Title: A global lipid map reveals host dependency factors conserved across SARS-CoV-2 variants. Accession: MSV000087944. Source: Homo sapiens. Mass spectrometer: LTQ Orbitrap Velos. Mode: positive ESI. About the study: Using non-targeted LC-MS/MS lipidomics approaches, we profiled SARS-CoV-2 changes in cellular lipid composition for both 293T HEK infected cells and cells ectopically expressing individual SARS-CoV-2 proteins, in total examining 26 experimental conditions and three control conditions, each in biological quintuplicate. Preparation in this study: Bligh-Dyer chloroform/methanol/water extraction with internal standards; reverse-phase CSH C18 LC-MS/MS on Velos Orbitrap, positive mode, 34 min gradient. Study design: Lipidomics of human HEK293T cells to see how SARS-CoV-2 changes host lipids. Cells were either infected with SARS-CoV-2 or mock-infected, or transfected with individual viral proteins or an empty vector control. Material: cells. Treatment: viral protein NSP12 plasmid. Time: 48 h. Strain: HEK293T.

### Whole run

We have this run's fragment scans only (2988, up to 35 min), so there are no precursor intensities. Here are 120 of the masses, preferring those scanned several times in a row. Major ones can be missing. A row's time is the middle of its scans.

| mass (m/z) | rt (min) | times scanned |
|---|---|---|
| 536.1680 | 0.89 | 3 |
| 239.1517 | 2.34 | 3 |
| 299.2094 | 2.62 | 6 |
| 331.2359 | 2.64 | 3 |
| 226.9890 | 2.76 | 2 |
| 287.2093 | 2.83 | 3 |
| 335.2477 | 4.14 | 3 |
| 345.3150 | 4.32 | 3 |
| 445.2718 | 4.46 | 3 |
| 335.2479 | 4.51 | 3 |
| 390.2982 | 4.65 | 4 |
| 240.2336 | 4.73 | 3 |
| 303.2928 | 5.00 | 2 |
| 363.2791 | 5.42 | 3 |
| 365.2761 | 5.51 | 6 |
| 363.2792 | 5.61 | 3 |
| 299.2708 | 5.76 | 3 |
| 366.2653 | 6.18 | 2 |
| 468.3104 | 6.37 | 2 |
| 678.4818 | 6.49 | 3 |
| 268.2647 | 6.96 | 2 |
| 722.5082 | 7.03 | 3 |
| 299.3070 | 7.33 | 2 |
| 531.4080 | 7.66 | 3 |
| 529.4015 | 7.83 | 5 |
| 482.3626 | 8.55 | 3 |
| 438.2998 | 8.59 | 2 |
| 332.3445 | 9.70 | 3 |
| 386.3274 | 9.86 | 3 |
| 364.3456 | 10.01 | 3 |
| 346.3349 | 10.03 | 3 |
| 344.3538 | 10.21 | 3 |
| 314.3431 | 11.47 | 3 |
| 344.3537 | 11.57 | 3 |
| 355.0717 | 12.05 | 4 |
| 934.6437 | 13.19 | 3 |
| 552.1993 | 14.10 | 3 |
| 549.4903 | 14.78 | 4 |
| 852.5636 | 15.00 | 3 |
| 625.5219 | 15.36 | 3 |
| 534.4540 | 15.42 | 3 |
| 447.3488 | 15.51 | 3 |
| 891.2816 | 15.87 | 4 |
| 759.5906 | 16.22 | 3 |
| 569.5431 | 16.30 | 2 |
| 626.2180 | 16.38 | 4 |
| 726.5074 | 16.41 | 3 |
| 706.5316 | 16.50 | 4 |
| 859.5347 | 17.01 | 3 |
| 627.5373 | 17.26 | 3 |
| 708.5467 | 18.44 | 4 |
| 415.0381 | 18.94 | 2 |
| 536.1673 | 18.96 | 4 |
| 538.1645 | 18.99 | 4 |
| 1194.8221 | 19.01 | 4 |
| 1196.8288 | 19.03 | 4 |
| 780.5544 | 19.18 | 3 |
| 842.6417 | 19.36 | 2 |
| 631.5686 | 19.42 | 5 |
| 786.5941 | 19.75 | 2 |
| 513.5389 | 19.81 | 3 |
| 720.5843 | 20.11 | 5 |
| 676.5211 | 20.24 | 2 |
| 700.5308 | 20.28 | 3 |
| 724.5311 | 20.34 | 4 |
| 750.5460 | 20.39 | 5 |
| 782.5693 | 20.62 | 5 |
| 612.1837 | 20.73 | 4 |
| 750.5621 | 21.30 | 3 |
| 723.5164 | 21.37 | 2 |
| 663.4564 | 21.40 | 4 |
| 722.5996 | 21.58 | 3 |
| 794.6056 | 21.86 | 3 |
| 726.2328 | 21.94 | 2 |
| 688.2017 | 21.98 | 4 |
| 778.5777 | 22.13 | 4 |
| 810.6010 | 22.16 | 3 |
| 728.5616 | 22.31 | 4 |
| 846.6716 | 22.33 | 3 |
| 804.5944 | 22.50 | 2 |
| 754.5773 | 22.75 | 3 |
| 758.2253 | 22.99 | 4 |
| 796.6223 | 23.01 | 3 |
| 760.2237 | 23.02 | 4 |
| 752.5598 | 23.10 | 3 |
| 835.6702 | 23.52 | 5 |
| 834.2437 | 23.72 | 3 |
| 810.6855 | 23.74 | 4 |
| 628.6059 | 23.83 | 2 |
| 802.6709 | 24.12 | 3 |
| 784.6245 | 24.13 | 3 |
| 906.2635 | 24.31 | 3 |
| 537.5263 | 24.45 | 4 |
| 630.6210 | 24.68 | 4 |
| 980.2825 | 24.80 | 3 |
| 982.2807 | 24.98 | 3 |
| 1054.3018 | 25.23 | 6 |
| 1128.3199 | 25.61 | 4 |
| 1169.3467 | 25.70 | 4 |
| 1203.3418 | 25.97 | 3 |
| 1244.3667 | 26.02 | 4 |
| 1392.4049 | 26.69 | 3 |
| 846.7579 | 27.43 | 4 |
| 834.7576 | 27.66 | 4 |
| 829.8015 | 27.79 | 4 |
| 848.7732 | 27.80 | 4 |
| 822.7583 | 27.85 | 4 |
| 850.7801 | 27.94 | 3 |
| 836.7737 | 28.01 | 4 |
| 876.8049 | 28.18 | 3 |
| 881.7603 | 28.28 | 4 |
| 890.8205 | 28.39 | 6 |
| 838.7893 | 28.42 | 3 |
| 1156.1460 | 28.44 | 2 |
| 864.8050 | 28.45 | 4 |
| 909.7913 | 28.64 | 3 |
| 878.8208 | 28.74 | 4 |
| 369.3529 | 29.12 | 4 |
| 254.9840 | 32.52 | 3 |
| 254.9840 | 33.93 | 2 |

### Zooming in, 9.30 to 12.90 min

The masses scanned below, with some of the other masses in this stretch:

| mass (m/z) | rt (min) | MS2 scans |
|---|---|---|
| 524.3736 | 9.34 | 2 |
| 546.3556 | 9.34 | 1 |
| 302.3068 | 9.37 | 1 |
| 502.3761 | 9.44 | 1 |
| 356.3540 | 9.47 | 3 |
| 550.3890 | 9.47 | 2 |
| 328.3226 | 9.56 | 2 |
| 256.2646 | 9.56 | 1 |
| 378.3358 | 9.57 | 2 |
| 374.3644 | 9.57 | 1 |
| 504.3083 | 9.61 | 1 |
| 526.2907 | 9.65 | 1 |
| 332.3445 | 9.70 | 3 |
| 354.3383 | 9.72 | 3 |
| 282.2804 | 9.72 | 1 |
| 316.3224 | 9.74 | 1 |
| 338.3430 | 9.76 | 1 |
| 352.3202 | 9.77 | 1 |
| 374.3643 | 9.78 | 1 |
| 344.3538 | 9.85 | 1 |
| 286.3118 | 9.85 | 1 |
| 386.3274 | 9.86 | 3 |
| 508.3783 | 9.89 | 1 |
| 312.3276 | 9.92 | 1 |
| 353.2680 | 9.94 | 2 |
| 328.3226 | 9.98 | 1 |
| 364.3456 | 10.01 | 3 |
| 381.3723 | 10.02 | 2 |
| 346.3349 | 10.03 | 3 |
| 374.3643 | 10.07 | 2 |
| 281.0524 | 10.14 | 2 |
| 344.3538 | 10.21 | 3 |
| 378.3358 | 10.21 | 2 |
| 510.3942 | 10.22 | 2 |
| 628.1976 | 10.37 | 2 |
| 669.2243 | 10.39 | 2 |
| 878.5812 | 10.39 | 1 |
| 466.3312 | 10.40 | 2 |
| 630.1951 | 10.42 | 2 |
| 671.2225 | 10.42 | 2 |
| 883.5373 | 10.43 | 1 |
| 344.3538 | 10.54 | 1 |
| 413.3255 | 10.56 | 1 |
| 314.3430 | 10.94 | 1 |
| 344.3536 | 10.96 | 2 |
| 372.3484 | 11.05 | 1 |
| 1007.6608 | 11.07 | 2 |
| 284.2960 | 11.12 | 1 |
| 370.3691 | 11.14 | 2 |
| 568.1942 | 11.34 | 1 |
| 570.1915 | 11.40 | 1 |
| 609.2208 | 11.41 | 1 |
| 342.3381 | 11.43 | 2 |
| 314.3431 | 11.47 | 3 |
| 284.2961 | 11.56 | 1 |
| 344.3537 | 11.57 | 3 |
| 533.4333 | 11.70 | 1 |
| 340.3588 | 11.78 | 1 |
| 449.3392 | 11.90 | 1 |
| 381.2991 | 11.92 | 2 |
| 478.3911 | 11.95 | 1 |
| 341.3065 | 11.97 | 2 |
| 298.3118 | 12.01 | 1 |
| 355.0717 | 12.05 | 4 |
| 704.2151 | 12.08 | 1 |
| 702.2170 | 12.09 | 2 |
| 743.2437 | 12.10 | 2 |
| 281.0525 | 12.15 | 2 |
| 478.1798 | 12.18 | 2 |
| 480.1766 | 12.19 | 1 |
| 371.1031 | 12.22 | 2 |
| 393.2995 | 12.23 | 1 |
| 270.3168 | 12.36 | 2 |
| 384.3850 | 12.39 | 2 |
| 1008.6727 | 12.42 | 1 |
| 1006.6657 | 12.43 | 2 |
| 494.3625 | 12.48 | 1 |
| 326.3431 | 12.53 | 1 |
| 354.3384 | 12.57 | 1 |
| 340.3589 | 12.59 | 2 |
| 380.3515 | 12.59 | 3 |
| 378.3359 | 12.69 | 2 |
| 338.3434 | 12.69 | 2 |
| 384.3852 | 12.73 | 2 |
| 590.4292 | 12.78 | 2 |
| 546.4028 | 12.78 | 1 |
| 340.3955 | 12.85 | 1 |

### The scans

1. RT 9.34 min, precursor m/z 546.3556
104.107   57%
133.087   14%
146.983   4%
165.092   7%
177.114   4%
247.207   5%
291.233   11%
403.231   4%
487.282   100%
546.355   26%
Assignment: C26H54NO7P, seen as [M+Na]+: LPC 18:0.

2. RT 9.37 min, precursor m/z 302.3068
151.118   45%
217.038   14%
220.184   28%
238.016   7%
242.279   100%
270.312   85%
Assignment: Ion formula C18H40NO2+; adduct and structure open. Some main peaks are unassigned, so the spectrum may be mixed.

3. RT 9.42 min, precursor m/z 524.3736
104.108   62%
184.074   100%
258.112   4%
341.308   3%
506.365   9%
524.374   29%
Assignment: Comes out with scan 1, and together they fit one molecule, C26H54NO7P, as [M+Na]+ there and [M+H]+ here. Level 3: LPC 18:0 | C26H54NO7P | [M+H]+.

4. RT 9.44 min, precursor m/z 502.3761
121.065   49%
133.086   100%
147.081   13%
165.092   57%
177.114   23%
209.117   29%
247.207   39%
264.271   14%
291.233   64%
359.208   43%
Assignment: [M+NH4]+ of C27H48O7; a weak lead is CCCCCCCCCc1ccc(OCCOCCOCCOCCOCCOCCO)cc1 or something close to it.
Candidates for C27H48O7 [M+NH4]+, with the chance of each:
  0.37 CCCCCCCCCc1ccc(OCCOCCOCCOCCOCCOCCO)cc1
  0.29 CCCCCCC(C)(C)c1ccc(OCCOCCOCCOCCOCCOCCO)cc1
  0.04 CCC(C)CCC(CC)c1ccc(OCCOCCOCCOCCOCCOCCO)cc1
  0.30 none of these

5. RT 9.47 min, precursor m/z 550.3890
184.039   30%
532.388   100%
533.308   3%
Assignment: Ion formula probably C28H57NO7P+. A better scan would help confirm this. Some main peaks are unassigned, so the spectrum may be mixed.

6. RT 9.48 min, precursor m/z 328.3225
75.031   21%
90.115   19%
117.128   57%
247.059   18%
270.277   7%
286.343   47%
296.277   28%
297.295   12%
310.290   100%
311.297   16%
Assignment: Precursor loses NH3 to 311.297. Ion formula probably C20H42NO2+. Some main peaks are unassigned, so the spectrum may be mixed.

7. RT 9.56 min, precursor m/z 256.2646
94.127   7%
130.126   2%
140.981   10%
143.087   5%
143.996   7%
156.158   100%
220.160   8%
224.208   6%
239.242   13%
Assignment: Ion formula probably C16H34NO+. Some main peaks are unassigned, so the spectrum may be mixed.

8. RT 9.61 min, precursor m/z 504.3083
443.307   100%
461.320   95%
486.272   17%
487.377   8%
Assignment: Ion formula probably C23H48NNaO7P+. A better scan would help confirm this. Some main peaks are unassigned, so the spectrum may be mixed.

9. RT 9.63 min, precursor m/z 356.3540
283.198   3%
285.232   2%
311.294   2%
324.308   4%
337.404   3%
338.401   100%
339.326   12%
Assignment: Ion formula C22H46NO2+; adduct and structure open. A better scan would help confirm this. Some main peaks are unassigned, so the spectrum may be mixed.

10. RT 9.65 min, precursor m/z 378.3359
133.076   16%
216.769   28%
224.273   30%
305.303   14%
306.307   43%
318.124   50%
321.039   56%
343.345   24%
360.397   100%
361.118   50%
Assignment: Ion formula C22H45NNaO2+; adduct and structure open. Another ion of the same compound would help confirm this. Some main peaks are unassigned, so the spectrum may be mixed.

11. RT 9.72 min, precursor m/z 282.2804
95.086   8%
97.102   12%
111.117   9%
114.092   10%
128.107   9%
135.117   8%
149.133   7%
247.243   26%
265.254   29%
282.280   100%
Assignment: C18H35NO, seen as [M+H]+: FA 18:1 amide.

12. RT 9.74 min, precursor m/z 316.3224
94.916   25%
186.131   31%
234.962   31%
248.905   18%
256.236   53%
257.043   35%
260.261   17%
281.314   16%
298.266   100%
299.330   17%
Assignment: Ion formula probably C19H42NO2+. Some main peaks are unassigned, so the spectrum may be mixed.

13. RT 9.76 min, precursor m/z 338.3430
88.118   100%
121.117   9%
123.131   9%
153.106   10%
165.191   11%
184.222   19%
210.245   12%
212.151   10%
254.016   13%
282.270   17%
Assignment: Ion formula probably C22H44NO+. A better scan would help confirm this. Some main peaks are unassigned, so the spectrum may be mixed.

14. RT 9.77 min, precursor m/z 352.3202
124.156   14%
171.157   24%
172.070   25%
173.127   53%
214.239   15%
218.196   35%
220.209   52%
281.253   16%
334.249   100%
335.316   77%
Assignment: Ion formula probably C20H43NNaO2+. Another ion of the same compound would help confirm this. Some main peaks are unassigned, so the spectrum may be mixed.

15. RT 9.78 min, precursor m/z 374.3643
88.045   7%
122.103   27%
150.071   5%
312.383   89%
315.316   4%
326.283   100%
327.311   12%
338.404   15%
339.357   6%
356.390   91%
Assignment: Ion formula probably C22H48NO3+. A better scan would help confirm this. Some main peaks are unassigned, so the spectrum may be mixed.

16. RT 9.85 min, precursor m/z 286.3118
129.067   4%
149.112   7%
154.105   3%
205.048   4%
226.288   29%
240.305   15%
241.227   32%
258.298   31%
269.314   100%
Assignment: Ion formula probably C18H40NO+. A better scan would help confirm this. Some main peaks are unassigned, so the spectrum may be mixed.

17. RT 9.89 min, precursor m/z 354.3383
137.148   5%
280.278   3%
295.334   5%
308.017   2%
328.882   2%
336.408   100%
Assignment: Ion formula probably C22H44NO2+. Some main peaks are unassigned, so the spectrum may be mixed.

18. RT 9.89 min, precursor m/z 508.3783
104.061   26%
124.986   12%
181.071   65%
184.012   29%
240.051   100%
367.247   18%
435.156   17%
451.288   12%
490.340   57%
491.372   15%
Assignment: Ion formula probably C26H55NO6P+.

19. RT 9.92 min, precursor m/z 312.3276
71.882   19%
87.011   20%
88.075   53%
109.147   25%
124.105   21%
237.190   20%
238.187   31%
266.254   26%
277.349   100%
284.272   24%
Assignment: Ion formula probably C20H42NO+. A better scan would help confirm this. Some main peaks are unassigned, so the spectrum may be mixed.

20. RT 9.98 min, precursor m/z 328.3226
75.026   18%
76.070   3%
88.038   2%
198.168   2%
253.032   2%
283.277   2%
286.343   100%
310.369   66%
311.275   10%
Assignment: Ion formula probably C20H42NO2+. Some main peaks are unassigned, so the spectrum may be mixed.

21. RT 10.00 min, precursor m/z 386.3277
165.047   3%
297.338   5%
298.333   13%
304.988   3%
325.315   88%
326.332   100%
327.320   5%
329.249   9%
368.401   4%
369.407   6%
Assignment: Ion formula C22H44NO4+; adduct and structure open. A better scan would help confirm this. Some main peaks are unassigned, so the spectrum may be mixed.

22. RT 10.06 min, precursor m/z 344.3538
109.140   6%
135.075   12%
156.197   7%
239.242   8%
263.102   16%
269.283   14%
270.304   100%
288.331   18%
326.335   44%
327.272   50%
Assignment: Ion formula probably C21H46NO2+. Some main peaks are unassigned, so the spectrum may be mixed.

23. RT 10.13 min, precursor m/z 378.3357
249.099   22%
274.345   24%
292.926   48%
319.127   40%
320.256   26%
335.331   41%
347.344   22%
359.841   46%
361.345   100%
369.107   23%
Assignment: Ion formula probably C22H45NNaO2+. Another ion of the same compound would help confirm this. Some main peaks are unassigned, so the spectrum may be mixed.

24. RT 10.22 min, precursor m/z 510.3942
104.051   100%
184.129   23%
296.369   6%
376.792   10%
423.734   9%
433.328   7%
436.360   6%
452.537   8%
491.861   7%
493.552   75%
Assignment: Ion formula probably C26H57NO6P+. Some main peaks are unassigned, so the spectrum may be mixed.

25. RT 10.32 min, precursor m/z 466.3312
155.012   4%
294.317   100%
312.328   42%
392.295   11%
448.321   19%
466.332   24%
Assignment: Ion C23H49NO6P+, likely [M+H]+ of C23H48NO6P; structure open. Class: Glycerophospholipids.

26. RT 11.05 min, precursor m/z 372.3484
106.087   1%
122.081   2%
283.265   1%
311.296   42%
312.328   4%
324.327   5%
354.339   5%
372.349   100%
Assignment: Ion C22H46NO3+, likely [M+H]+ of C22H45NO3; structure open.
Candidates for C22H45NO3 [M+H]+, with the chance of each:
  0.17 N,N-bis(2-hydroxyethyl)octadecanamide, CCCCCCCCCCCCCCCCCC(=O)N(CCO)CCO
  0.07 2-(2-hydroxyethylamino)ethyl octadecanoate, CCCCCCCCCCCCCCCCCC(=O)OCCNCCO
  0.76 none of these

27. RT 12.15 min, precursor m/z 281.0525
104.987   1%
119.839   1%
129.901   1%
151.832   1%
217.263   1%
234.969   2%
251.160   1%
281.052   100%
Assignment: Likely inorganic or metal-containing ion.

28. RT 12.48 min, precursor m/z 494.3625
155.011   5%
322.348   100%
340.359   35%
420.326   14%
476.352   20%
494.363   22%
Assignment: Lipid LPE O-20:1 (C25H52NO6P, [M+H]+); chains and positions are not fixed.

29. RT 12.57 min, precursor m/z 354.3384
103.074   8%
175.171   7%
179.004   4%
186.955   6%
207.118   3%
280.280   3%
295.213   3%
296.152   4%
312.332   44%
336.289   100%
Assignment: Ion formula probably C22H44NO2+. A better scan would help confirm this. Some main peaks are unassigned, so the spectrum may be mixed.

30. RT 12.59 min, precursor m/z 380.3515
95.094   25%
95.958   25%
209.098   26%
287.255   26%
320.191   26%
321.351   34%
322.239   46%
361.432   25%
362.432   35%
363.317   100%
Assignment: Ion formula probably C22H47NNaO2+. Another ion of the same compound would help confirm this. Some main peaks are unassigned, so the spectrum may be mixed.

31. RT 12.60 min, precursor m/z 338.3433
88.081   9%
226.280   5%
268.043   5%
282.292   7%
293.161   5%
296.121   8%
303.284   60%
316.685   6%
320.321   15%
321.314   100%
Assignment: Ion formula probably C22H44NO+. A better scan would help confirm this.

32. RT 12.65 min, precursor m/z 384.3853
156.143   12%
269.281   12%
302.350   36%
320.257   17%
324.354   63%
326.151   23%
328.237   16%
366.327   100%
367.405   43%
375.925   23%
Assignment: Ion formula probably C24H50NO2+. Some main peaks are unassigned, so the spectrum may be mixed.

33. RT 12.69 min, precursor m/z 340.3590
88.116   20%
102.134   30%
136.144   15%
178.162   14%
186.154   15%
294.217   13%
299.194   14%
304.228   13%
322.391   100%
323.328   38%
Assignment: Ion formula probably C22H46NO+. A better scan would help confirm this. Some main peaks are unassigned, so the spectrum may be mixed.

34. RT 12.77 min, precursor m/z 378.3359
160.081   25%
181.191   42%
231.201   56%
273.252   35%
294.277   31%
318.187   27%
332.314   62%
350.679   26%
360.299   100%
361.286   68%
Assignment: Ion formula C22H45NNaO2+; adduct and structure open. Another ion of the same compound would help confirm this. Some main peaks are unassigned, so the spectrum may be mixed.

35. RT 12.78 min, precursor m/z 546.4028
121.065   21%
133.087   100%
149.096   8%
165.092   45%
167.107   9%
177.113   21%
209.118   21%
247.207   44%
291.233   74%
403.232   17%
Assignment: [M+NH4]+ of C29H52O8; a weak lead is CCCCCCCCCc1ccc(OCCOCCOCCOCCOCCOCCOCCO)cc1 or something close to it.
Candidates for C29H52O8 [M+NH4]+, with the chance of each:
  0.21 CCCCCCCCCc1ccc(OCCOCCOCCOCCOCCOCCOCCO)cc1
  0.17 CCCCCCC(C)(C)c1ccc(OCCOCCOCCOCCOCCOCCOCCO)cc1
  0.62 none of these

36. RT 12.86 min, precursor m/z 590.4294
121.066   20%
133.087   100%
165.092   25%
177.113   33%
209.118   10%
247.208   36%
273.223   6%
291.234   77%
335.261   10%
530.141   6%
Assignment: [M+NH4]+ of C31H56O9; a weak lead is CCCCCCCCCc1ccc(OCCOCCOCCOCCOCCOCCOCCOCCO)cc1 or something close to it.
Candidates for C31H56O9 [M+NH4]+, with the chance of each:
  0.34 CCCCCCCCCc1ccc(OCCOCCOCCOCCOCCOCCOCCOCCO)cc1
  0.04 CCC(C)CCC(CC)c1ccc(OCCOCCOCCOCCOCCOCCOCCOCCO)cc1
  0.04 CCCCCCC(C)(C)c1ccc(OCCOCCOCCOCCOCCOCCOCCOCCO)cc1
  0.03 CCCCC(CCCC)c1ccc(OCCOCCOCCOCCOCCOCCOCCOCCO)cc1
  0.55 none of these

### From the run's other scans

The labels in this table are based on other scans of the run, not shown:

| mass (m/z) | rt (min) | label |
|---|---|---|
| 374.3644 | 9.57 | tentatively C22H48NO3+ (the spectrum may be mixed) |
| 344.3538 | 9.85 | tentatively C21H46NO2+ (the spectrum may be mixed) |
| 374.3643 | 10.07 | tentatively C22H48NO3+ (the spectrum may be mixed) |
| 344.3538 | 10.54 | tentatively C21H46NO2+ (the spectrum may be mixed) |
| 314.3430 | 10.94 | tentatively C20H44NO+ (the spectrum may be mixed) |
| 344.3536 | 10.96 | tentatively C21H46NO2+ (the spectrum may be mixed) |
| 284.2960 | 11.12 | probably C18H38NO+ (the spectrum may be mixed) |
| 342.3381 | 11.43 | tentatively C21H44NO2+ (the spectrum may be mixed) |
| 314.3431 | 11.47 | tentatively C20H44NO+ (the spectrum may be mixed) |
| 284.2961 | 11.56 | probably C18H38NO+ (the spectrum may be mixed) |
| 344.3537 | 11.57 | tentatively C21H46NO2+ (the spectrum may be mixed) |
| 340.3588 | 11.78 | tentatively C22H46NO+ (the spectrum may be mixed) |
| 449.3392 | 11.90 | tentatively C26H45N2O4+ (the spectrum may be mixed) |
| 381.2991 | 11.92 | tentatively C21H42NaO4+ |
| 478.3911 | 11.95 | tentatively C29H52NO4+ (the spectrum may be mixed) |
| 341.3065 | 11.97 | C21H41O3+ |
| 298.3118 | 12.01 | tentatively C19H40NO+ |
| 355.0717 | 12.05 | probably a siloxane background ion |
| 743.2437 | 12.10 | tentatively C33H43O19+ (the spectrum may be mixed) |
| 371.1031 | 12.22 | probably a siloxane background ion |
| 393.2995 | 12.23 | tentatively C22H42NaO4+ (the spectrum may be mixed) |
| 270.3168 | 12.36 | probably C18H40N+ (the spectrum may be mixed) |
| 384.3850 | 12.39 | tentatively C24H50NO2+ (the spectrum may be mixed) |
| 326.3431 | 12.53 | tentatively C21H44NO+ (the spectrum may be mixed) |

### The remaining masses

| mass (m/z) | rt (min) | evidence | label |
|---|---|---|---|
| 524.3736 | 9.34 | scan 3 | LPC 18:0, C26H54NO7P [M+H]+ |
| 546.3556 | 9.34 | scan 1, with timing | probably [M+Na]+ of the molecule that gives 524.3736 (LPC 18:0) |
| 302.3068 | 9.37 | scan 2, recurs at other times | probably C18H40NO2+ (the spectrum may be mixed) (perhaps background, or a peak's tail) |
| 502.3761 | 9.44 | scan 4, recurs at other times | tentatively CCCCCCCCCc1ccc(OCCOCCOCCOCCOCCOCCO)cc1 or an isomer, C27H48O7 [M+NH4]+, usually a lab contaminant (perhaps background, or a peak's tail) |
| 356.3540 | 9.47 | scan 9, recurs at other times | probably C22H46NO2+ (the spectrum may be mixed) (perhaps background, or a peak's tail) |
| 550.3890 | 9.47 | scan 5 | tentatively C28H57NO7P+ (the spectrum may be mixed) |
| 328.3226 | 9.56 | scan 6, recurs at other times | tentatively C20H42NO2+ (the spectrum may be mixed) (perhaps background, or a peak's tail) |
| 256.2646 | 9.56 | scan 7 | tentatively C16H34NO+ (the spectrum may be mixed) |
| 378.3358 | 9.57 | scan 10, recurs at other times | probably C22H45NNaO2+ (the spectrum may be mixed) (perhaps background, or a peak's tail) |
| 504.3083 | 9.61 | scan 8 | tentatively C23H48NNaO7P+ (the spectrum may be mixed) |
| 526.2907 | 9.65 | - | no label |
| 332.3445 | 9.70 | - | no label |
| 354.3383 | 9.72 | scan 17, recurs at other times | tentatively C22H44NO2+ (the spectrum may be mixed) (perhaps background, or a peak's tail) |
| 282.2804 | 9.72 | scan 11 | putatively FA 18:1 amide, C18H35NO [M+H]+, usually a lab contaminant |
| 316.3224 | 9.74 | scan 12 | tentatively C19H42NO2+ (the spectrum may be mixed) |
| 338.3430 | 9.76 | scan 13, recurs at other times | tentatively C22H44NO+ (the spectrum may be mixed) (perhaps background, or a peak's tail) |
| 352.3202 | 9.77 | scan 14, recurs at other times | tentatively C20H43NNaO2+ (the spectrum may be mixed) (perhaps background, or a peak's tail) |
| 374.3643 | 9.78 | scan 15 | tentatively C22H48NO3+ (the spectrum may be mixed) |
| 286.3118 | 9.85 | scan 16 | tentatively C18H40NO+ (the spectrum may be mixed) |
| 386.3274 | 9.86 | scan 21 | probably C22H44NO4+ (the spectrum may be mixed) |
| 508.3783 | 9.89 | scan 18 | tentatively C26H55NO6P+ |
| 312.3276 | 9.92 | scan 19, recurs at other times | tentatively C20H42NO+ (the spectrum may be mixed) (perhaps background, or a peak's tail) |
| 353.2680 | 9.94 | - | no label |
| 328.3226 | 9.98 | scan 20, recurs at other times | tentatively C20H42NO2+ (the spectrum may be mixed) (perhaps background, or a peak's tail) |
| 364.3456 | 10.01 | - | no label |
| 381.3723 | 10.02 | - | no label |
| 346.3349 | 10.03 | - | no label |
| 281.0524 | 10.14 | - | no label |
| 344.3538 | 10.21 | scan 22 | tentatively C21H46NO2+ (the spectrum may be mixed) |
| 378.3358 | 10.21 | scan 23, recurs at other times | tentatively C22H45NNaO2+ (the spectrum may be mixed) (perhaps background, or a peak's tail) |
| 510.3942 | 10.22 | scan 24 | tentatively C26H57NO6P+ (the spectrum may be mixed) |
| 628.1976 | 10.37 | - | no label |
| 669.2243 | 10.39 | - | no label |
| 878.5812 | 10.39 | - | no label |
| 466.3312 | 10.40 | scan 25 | probably C23H48NO6P [M+H]+ |
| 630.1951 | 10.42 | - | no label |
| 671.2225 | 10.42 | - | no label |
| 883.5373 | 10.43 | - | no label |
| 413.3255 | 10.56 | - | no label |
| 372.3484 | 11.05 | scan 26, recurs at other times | probably C22H45NO3 [M+H]+ (perhaps background, or a peak's tail) |
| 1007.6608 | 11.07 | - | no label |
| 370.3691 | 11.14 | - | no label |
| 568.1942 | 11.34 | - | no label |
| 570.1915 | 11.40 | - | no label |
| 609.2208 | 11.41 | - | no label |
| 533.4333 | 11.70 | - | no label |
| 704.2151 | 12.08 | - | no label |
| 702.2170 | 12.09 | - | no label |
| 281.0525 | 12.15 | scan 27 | probably an inorganic or metal-containing ion |
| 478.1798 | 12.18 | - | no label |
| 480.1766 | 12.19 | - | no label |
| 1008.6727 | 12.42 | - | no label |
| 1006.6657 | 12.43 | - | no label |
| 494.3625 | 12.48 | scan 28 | LPE O-20:1, C25H52NO6P [M+H]+ |
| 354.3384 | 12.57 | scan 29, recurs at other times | tentatively C22H44NO2+ (the spectrum may be mixed) (perhaps background, or a peak's tail) |
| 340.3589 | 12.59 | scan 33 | tentatively C22H46NO+ (the spectrum may be mixed) |
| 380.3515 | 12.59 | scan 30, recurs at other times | tentatively C22H47NNaO2+ (the spectrum may be mixed) (perhaps background, or a peak's tail) |
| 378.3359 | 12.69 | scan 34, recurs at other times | probably C22H45NNaO2+ (the spectrum may be mixed) (perhaps background, or a peak's tail) |
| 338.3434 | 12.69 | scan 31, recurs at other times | tentatively C22H44NO+ (perhaps background, or a peak's tail) |
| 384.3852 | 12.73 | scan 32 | tentatively C24H50NO2+ (the spectrum may be mixed) |
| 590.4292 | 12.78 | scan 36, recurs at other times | tentatively CCCCCCCCCc1ccc(OCCOCCOCCOCCOCCOCCOCCOCCO)cc1 or an isomer, C31H56O9 [M+NH4]+, usually a lab contaminant (perhaps background, or a peak's tail) |
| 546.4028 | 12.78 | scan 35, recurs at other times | tentatively CCCCCCCCCc1ccc(OCCOCCOCCOCCOCCOCCOCCO)cc1 or an isomer, C29H52O8 [M+NH4]+, usually a lab contaminant (perhaps background, or a peak's tail) |
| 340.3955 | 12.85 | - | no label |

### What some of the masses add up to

- At 9.34 min, 2 masses probably come from one molecule, LPC 18:0 (C26H54NO7P): 524.3736 [M+H]+ and 546.3556 [M+Na]+.